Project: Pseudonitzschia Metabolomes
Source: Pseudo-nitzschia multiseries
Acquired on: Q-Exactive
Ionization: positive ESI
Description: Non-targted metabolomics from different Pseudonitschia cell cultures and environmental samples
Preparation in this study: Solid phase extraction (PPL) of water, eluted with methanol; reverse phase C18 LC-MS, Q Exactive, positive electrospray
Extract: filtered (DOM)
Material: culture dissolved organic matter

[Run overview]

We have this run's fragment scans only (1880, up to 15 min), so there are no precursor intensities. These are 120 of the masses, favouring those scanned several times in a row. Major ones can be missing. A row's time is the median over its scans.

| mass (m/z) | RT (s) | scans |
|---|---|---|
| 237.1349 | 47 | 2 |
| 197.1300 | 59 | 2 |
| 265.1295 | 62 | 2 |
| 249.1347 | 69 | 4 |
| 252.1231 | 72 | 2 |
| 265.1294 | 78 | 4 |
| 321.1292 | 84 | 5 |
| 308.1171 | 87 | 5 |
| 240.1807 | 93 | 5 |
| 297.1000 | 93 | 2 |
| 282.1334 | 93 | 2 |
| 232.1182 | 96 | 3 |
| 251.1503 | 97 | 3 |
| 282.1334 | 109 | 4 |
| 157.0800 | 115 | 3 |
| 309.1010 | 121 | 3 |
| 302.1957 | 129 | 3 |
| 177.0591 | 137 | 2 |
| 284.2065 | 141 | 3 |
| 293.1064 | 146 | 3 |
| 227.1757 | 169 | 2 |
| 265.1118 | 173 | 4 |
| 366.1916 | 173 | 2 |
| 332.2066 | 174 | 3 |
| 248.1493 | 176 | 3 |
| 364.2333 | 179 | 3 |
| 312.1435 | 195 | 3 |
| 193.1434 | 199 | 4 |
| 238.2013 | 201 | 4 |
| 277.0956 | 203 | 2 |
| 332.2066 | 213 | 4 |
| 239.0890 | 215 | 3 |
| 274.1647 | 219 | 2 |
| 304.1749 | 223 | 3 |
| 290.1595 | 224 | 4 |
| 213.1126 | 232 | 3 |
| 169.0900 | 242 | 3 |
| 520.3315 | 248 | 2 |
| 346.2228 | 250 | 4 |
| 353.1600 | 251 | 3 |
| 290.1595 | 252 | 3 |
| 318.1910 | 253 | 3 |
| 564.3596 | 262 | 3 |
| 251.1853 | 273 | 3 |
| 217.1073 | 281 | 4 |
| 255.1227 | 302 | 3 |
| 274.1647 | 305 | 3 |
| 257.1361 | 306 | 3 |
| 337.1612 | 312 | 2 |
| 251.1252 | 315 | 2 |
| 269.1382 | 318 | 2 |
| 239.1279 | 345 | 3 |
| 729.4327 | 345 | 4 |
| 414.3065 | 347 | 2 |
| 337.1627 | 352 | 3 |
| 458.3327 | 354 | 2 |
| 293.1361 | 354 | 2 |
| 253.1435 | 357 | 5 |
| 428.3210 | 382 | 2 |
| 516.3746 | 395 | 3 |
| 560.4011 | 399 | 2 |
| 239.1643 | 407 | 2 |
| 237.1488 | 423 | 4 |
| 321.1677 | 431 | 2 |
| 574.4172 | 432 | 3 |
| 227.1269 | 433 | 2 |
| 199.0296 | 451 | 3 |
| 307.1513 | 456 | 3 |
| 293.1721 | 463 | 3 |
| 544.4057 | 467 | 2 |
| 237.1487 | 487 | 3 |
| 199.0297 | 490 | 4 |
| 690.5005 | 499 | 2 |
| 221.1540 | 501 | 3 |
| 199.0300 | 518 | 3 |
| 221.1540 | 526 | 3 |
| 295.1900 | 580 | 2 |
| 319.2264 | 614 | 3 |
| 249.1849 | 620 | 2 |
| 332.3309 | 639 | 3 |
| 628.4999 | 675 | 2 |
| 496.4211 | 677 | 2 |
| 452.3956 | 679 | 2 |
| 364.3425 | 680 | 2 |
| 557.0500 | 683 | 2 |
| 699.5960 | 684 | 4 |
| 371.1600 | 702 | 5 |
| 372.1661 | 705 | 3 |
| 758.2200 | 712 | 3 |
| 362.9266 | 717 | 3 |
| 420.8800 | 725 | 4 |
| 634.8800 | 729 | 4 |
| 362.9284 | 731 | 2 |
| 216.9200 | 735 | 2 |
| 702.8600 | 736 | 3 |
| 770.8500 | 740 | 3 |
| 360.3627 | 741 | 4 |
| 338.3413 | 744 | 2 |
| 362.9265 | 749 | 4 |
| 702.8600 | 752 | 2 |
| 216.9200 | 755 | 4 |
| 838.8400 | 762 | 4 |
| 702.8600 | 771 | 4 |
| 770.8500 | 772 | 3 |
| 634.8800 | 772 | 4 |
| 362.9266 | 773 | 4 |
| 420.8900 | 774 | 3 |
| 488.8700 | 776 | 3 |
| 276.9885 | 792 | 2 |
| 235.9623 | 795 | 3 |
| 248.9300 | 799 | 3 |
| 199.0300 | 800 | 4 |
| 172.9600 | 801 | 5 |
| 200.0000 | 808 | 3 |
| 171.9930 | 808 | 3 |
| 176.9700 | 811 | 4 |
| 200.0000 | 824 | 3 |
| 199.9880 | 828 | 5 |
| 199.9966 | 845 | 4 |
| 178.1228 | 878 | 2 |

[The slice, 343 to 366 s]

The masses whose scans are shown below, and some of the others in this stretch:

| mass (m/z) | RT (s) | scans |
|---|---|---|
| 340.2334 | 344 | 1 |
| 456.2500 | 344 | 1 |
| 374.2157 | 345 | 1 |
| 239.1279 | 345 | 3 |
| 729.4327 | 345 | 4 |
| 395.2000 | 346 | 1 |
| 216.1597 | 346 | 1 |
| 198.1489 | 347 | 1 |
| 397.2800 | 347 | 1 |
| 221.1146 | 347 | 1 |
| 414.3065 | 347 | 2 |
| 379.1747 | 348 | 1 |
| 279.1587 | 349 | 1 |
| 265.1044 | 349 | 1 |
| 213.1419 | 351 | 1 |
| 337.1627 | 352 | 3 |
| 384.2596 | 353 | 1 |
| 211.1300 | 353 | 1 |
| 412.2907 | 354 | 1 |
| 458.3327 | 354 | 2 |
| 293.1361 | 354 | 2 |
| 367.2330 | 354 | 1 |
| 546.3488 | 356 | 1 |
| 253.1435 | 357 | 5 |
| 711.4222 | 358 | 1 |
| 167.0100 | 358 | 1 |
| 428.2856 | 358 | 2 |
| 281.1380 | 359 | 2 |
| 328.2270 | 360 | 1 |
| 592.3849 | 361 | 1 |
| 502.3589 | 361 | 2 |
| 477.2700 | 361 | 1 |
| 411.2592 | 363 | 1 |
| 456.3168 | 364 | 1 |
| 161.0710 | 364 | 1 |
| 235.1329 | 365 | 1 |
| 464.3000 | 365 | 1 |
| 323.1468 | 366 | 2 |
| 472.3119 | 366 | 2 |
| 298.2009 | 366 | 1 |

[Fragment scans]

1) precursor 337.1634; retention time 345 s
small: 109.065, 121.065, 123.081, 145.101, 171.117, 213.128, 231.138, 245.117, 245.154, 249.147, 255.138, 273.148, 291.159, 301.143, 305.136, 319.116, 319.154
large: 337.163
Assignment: Mass differences fit H2O to 319.154, 2 H2O to 301.143, CH2O2 to 291.159, CH2O2 + H2O to 273.148. Candidate ion formulas, none certain: C18H25O6+, score 0.75. If right, neutral C18H24O6, [M+H]+. If C18H25O6+: assigned ions: 319.154 C18H23O5+, 301.143 C18H21O4+, 291.159 C17H23O4+, 273.148 C17H21O3+, 255.138 C17H19O2+, 245.154 C16H21O2+, 245.117 C15H17O3+, 231.138 C15H19O2+, 213.128 C15H17O+, 171.117 C13H15+, 145.101 C11H13+, 123.081 C8H11O+, 121.065 C8H9O+, 109.065 C7H9O+. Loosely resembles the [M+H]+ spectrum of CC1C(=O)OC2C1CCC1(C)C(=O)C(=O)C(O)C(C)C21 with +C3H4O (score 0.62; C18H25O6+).

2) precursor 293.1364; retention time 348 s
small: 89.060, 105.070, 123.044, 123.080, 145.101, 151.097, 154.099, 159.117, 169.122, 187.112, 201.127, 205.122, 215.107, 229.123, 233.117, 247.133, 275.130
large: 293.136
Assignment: Composition C14H22NaO5+; not identified further. This ion alone may not settle the call. Confidence 0.94.
Peak assignments: 89.060 C4H9O2+ | 105.070 C8H9+ | 123.044 C7H7O2+ | 123.080 C8H11O+ | 145.101 C11H13+ | 151.097 C6H15O4+ | 159.117 C12H15+ | 169.122 C10H17O2+ | 187.112 C13H15O+ | 201.127 C14H17O+ | 205.122 C13H17O2+ | 215.107 C14H15O2+ | 233.117 C14H17O3+ | 293.136 C14H22NaO5+ (precursor)

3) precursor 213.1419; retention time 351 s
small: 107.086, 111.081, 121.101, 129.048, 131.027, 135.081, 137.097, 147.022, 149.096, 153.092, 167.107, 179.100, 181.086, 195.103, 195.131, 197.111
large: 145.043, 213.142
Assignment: Mass differences fit H2O to 195.131. By mass alone: 121.101 C9H13+, 107.086 C8H11+.

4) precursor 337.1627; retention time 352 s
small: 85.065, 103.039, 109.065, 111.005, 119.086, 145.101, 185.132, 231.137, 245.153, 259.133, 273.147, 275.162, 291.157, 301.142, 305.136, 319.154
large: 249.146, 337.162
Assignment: Tentative composition C16H26NaO6+. A better scan would help confirm this. Confidence 0.65.
Peak assignments: 85.065 C5H9O+ | 103.039 C4H7O3+ | 109.065 C7H9O+ | 111.005 C3H4NaO3+ | 119.086 C9H11+ | 145.101 C11H13+ | 185.132 C14H17+ | 231.137 C15H19O2+ | 245.153 C16H21O2+ | 249.146 C13H22NaO3+ (C3H4O3 lost) | 259.133 C16H19O3+ | 273.147 C15H22NaO3+ (CH2O2 + H2O lost) | 275.162 C15H24NaO3+ (CH2O3 lost) | 291.157 C15H24NaO4+ (CH2O2 lost) | 305.136 C15H22NaO5+ (CH4O lost) | 337.162 C16H26NaO6+ (precursor)

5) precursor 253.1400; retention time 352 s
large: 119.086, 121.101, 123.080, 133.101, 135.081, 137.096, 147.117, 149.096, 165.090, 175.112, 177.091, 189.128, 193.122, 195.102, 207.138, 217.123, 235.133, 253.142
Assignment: No confident match or formula.

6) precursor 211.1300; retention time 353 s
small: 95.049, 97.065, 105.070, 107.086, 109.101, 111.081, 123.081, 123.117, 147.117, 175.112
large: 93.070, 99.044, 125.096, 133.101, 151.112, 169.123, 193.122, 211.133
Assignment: Composition C12H19O3+; not identified further. Confidence 0.92.
Peak assignments: 93.070 C7H9+ | 95.049 C6H7O+ | 97.065 C6H9O+ | 99.044 C5H7O2+ | 105.070 C8H9+ | 107.086 C8H11+ | 109.101 C8H13+ | 111.081 C7H11O+ | 123.081 C8H11O+ (C4H8O2 lost) | 123.117 C9H15+ (C3H4O3 lost) | 125.096 C8H13O+ (C4H6O2 lost) | 133.101 C10H13+ (C2H6O3 lost) | 147.117 C11H15+ (CH2O2 + H2O lost) | 151.112 C10H15O+ (C2H4O2 lost) | 169.123 C10H17O2+ (C2H2O lost) | 175.112 C12H15O+ (2 H2O lost) | 193.122 C12H17O2+ (H2O lost) | 211.133 C12H19O3+ (precursor)

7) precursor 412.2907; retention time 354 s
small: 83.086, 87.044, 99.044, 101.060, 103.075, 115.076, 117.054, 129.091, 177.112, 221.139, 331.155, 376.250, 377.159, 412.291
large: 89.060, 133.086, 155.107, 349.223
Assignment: Likely formula C19H38O8 ([M+NH4]+, ion C19H42NO8+). Confidence 0.89.
Peak assignments: 89.060 C4H9O2+ | 99.044 C5H7O2+ | 101.060 C5H9O2+ | 103.075 C5H11O2+ | 117.054 C5H9O3+ | 129.091 C7H13O2+ | 133.086 C6H13O3+ | 155.107 C9H15O2+ | 177.112 C8H17O4+ | 221.139 C10H21O5+ | 349.223 C17H33O7+ | 412.291 C19H42NO8+ (precursor)

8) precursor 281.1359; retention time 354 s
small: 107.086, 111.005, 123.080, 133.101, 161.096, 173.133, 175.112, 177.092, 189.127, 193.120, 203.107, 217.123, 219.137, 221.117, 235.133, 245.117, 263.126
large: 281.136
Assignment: Likely formula C13H22O5 ([M+Na]+, ion C13H22NaO5+). Confidence 0.82.
Peak assignments: 107.086 C8H11+ | 111.005 C3H4NaO3+ | 123.080 C8H11O+ | 133.101 C10H13+ | 161.096 C11H13O+ | 175.112 C12H15O+ | 177.092 C11H13O2+ | 189.127 C13H17O+ | 193.120 C10H18NaO2+ (C3H4O3 lost) | 203.107 C13H15O2+ | 219.137 C12H20NaO2+ (CH2O3 lost) | 221.117 C13H17O3+ | 263.126 C13H20NaO4+ (H2O lost) | 281.136 C13H22NaO5+ (precursor)

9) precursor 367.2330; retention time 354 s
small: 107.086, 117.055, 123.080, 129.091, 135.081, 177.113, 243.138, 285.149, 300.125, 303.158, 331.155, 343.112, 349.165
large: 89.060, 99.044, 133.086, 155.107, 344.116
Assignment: Composition C17H35O8+; not identified further. This ion alone may not settle the call. Confidence 0.94.
Peak assignments: 89.060 C4H9O2+ | 99.044 C5H7O2+ | 107.086 C8H11+ | 117.055 C5H9O3+ | 123.080 C8H11O+ | 129.091 C7H13O2+ | 133.086 C6H13O3+ | 135.081 C9H11O+ | 155.107 C9H15O2+ | 177.113 C8H17O4+

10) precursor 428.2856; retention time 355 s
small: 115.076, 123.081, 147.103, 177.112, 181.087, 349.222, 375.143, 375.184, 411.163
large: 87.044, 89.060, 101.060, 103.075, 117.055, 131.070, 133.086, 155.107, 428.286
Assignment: Likely formula C19H38O9 ([M+NH4]+, ion C19H42NO9+). Confidence 0.86.
Peak assignments: 87.044 C4H7O2+ | 89.060 C4H9O2+ | 101.060 C5H9O2+ | 103.075 C5H11O2+ | 115.076 C6H11O2+ | 117.055 C5H9O3+ | 123.081 C8H11O+ | 131.070 C6H11O3+ | 133.086 C6H13O3+ | 147.103 C7H15O3+ | 155.107 C9H15O2+ | 177.112 C8H17O4+ | 349.222 C17H33O7+ | 428.286 C19H42NO9+ (precursor)

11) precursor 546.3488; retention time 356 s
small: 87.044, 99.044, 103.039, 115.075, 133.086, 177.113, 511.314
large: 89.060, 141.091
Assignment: Likely formula C24H48O12 ([M+NH4]+, ion C24H52NO12+). Confidence 0.96.
Peak assignments: 87.044 C4H7O2+ | 89.060 C4H9O2+ | 99.044 C5H7O2+ | 133.086 C6H13O3+ | 141.091 C8H13O2+ | 177.113 C8H17O4+

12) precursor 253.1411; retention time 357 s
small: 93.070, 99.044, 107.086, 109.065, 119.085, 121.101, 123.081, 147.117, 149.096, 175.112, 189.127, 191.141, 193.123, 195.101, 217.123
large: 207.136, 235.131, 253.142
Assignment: Mass differences fit H2O to 235.131, CH2O2 to 207.136. Candidate ion formulas, none certain: C12H22NaO4+, score 0.50. If right, neutral C12H22O4, [M+Na]+. If C12H22NaO4+: fragments: 235.131 C12H20NaO3+, 207.136 C11H20NaO2+, 193.123 C12H17O2+, 191.141 C11H20NaO+, 175.112 C12H15O+, 149.096 C10H13O+, 147.117 C11H15+, 123.081 C8H11O+, 121.101 C9H13+, 119.085 C9H11+, 109.065 C7H9O+, 107.086 C8H11+, 99.044 C5H7O2+, 93.070 C7H9+. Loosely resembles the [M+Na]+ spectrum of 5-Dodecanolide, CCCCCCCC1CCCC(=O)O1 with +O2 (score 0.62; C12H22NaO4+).

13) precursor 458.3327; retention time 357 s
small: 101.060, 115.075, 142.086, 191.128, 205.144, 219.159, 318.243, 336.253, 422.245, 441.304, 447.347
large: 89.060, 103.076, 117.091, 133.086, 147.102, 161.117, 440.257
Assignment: Composition C21H48NO9+; not identified further. Confidence 0.93. Likely class: Organooxygen compounds.
Peak assignments: 89.060 C4H9O2+ | 101.060 C5H9O2+ | 103.076 C5H11O2+ | 115.075 C6H11O2+ | 117.091 C6H13O2+ | 133.086 C6H13O3+ | 147.102 C7H15O3+ | 161.117 C8H17O3+ | 191.128 C9H19O4+ | 205.144 C10H21O4+ | 219.159 C11H23O4+

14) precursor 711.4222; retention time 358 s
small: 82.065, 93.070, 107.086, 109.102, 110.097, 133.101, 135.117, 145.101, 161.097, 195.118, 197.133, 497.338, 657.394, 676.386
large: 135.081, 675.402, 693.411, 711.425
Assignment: Tentative composition C40H59N2O9+. Confidence 0.58.
Peak assignments: 82.065 C5H8N+ | 93.070 C7H9+ | 107.086 C8H11+ | 109.102 C8H13+ | 110.097 C7H12N+ | 133.101 C10H13+ | 135.081 C9H11O+ | 135.117 C10H15+ | 145.101 C11H13+ | 161.097 C11H13O+ | 195.118 C15H15+ | 197.133 C15H17+ | 497.338 C30H45N2O4+ | 675.402 C40H55N2O7+ (2 H2O lost) | 676.386 C40H54NO8+ (H2O + NH3 lost) | 693.411 C40H57N2O8+ (H2O lost) | 711.425 C40H59N2O9+ (precursor)

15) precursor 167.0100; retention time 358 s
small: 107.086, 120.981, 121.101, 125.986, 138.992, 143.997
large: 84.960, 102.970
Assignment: Probably not a sample metabolite as such: calcium adduct ion, CaC3H8N2O2Na+. Confidence 0.86.

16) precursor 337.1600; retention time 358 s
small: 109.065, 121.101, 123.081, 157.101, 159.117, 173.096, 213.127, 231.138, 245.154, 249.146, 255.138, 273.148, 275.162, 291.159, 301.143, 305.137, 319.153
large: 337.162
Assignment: Tentative composition C16H26NaO6+. Confidence 0.74.
Peak assignments: 109.065 C7H9O+ | 121.101 C9H13+ | 123.081 C8H11O+ | 157.101 C12H13+ | 159.117 C12H15+ | 173.096 C12H13O+ | 213.127 C15H17O+ | 231.138 C15H19O2+ | 245.154 C16H21O2+ | 249.146 C13H22NaO3+ (C3H4O3 lost) | 275.162 C15H24NaO3+ (CH2O3 lost) | 305.137 C15H22NaO5+ (CH4O lost) | 319.153 C16H24NaO5+ (H2O lost) | 337.162 C16H26NaO6+ (precursor)

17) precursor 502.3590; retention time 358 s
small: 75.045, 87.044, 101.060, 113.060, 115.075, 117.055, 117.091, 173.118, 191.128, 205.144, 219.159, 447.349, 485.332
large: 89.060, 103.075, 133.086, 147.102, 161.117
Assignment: Likely formula C23H48O10 ([M+NH4]+, ion C23H52NO10+). Confidence 0.97. Likely class: Organooxygen compounds.
Peak assignments: 75.045 C3H7O2+ | 87.044 C4H7O2+ | 89.060 C4H9O2+ | 101.060 C5H9O2+ | 103.075 C5H11O2+ | 113.060 C6H9O2+ | 115.075 C6H11O2+ | 117.055 C5H9O3+ | 117.091 C6H13O2+ | 133.086 C6H13O3+ | 147.102 C7H15O3+ | 161.117 C8H17O3+ | 173.118 C9H17O3+ | 191.128 C9H19O4+ | 205.144 C10H21O4+ | 219.159 C11H23O4+ | 485.332 C23H49O10+ (NH3 lost)

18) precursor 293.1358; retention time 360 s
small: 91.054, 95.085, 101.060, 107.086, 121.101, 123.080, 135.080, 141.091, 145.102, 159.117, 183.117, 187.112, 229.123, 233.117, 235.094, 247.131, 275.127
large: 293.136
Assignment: Tentative composition C14H22NaO5+. Confidence 0.69.
Peak assignments: 91.054 C7H7+ | 95.085 C7H11+ | 101.060 C5H9O2+ | 107.086 C8H11+ | 121.101 C9H13+ | 123.080 C8H11O+ | 135.080 C9H11O+ | 141.091 C8H13O2+ | 145.102 C11H13+ | 159.117 C12H15+ | 187.112 C13H15O+ | 233.117 C14H17O3+ | 235.094 C11H16NaO4+ (C3H6O lost) | 247.131 C13H20NaO3+ (CH2O2 lost) | 293.136 C14H22NaO5+ (precursor)

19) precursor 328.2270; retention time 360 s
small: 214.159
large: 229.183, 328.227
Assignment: Tentative composition C21H30NO2+. Confidence 0.80.
Peak assignments: 214.159 C15H20N+ | 229.183 C16H23N+• | 328.227 C21H30NO2+ (precursor)

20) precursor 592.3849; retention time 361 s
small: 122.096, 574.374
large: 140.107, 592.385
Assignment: Composition C33H54NO8+; not identified further. Confidence 0.91.
Peak assignments: 122.096 C8H12N+ | 140.107 C8H14NO+ | 574.374 C33H52NO7+ (H2O lost) | 592.385 C33H54NO8+ (precursor)

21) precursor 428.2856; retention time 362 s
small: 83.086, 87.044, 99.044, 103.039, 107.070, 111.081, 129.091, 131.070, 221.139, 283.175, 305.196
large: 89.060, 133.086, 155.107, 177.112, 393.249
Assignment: Likely formula C19H38O9 ([M+NH4]+, ion C19H42NO9+). Confidence 0.95.
Peak assignments: 87.044 C4H7O2+ | 89.060 C4H9O2+ | 99.044 C5H7O2+ | 129.091 C7H13O2+ | 133.086 C6H13O3+ | 155.107 C9H15O2+ | 177.112 C8H17O4+ | 283.175 C12H27O7+ | 393.249 C19H37O8+ (H2O + NH3 lost)

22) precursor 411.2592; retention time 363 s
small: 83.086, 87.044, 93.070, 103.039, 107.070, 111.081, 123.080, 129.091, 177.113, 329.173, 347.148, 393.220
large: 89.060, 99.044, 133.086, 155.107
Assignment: Comes out with scan 10, and the two masses fit one molecule, C19H38O9, as [M+NH4]+ there and [M+H]+ here. That would make the ion C19H39O9+.
Peak assignments: 83.086 C6H11+ | 87.044 C4H7O2+ | 89.060 C4H9O2+ | 99.044 C5H7O2+ | 103.039 C4H7O3+ | 111.081 C7H11O+ | 123.080 C8H11O+ | 129.091 C7H13O2+ | 133.086 C6H13O3+ | 155.107 C9H15O2+ | 177.113 C8H17O4+

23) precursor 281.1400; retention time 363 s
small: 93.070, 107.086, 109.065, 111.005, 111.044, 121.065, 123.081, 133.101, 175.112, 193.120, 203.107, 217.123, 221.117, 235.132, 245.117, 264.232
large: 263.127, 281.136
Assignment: By mass alone: 133.101 C10H13+, 123.081 C8H11O+, 121.065 C8H9O+, 111.044 C6H7O2+, 109.065 C7H9O+, 107.086 C8H11+, 93.070 C7H9+.

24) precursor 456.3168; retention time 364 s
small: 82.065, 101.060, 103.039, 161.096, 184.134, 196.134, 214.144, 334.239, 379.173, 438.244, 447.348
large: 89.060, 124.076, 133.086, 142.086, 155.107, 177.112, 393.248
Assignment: Candidate ion formulas, none certain: C21H46NO9+, score 0.56. If C21H46NO9+: assigned ions: 393.248 C19H37O8+, 214.144 C11H20NO3+, 196.134 C11H18NO2+, 184.134 C10H18NO2+, 177.112 C8H17O4+, 155.107 C9H15O2+, 133.086 C6H13O3+, 103.039 C4H7O3+, 101.060 C5H9O2+, 89.060 C4H9O2+.

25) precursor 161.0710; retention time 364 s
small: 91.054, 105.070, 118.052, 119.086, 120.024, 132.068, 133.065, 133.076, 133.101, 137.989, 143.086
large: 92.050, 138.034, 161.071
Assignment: Tentative composition C9H9N2O+. This spectrum alone may not be enough to confirm it.

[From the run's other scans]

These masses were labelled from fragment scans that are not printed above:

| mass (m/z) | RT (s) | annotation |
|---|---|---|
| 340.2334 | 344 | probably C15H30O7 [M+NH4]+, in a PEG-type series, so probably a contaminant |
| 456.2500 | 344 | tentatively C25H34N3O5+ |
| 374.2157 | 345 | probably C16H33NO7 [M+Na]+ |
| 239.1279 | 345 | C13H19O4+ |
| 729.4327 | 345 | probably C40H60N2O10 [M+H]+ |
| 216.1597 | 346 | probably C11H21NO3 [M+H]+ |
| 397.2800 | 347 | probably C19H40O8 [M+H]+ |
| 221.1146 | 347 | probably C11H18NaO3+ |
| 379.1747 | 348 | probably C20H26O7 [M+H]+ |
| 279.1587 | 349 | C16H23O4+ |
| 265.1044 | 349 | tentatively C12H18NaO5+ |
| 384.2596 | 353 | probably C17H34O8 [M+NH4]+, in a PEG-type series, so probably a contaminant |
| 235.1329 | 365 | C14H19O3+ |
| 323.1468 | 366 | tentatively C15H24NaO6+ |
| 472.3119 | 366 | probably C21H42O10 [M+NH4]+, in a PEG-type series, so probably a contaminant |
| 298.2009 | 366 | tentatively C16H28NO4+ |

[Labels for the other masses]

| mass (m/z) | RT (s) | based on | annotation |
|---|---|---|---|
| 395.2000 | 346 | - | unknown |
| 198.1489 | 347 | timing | probably [M+H-H2O]+ of the molecule that gives 216.1597 (C11H21NO3) |
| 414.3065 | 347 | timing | probably [M+NH4]+ of the molecule that gives 397.2800 (C19H40O8) |
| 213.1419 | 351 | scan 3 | unknown |
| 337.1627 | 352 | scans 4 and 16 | tentatively C16H26NaO6+ |
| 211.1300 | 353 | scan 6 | C12H19O3+ |
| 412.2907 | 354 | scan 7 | probably C19H38O8 [M+NH4]+ |
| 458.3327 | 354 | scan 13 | C21H48NO9+ |
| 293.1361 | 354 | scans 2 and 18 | probably C14H22NaO5+ |
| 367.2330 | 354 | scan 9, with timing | probably [M+H]+ of the molecule that gives 384.2596 (C17H34O8), in a PEG-type series, so probably a contaminant |
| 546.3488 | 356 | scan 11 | probably C24H48O12 [M+NH4]+ |
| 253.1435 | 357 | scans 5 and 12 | unknown |
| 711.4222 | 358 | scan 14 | tentatively C40H59N2O9+ |
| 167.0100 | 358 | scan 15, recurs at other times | probably a calcium adduct ion (perhaps background, or a peak's tail) |
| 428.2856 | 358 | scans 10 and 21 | probably C19H38O9 [M+NH4]+, in a PEG-type series, so probably a contaminant |
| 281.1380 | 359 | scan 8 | probably C13H22O5 [M+Na]+ |
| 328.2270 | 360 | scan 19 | tentatively C21H30NO2+ |
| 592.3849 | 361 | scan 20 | C33H54NO8+ |
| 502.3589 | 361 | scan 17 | probably C23H48O10 [M+NH4]+ |
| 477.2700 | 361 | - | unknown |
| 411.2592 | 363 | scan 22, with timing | probably [M+H]+ of the molecule that gives 428.2856 (C19H38O9), in a PEG-type series, so probably a contaminant |
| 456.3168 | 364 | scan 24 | unknown |
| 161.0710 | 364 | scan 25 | tentatively C9H9N2O+ |
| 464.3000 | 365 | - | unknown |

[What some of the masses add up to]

- At 346 s, 2 masses probably come from one molecule, C11H21NO3: 216.1597 [M+H]+ and 198.1489 [M+H-H2O]+.
- At 347 s, 2 masses probably come from one molecule, C19H40O8: 397.2800 [M+H]+ and 414.3065 [M+NH4]+.
- At 353 s, 2 masses probably come from one molecule, C17H34O8, in a PEG-type series, so probably a contaminant: 384.2596 [M+NH4]+ and 367.2330 [M+H]+.
- At 358 s, 2 masses probably come from one molecule, C19H38O9, in a PEG-type series, so probably a contaminant: 428.2856 [M+NH4]+ and 411.2592 [M+H]+.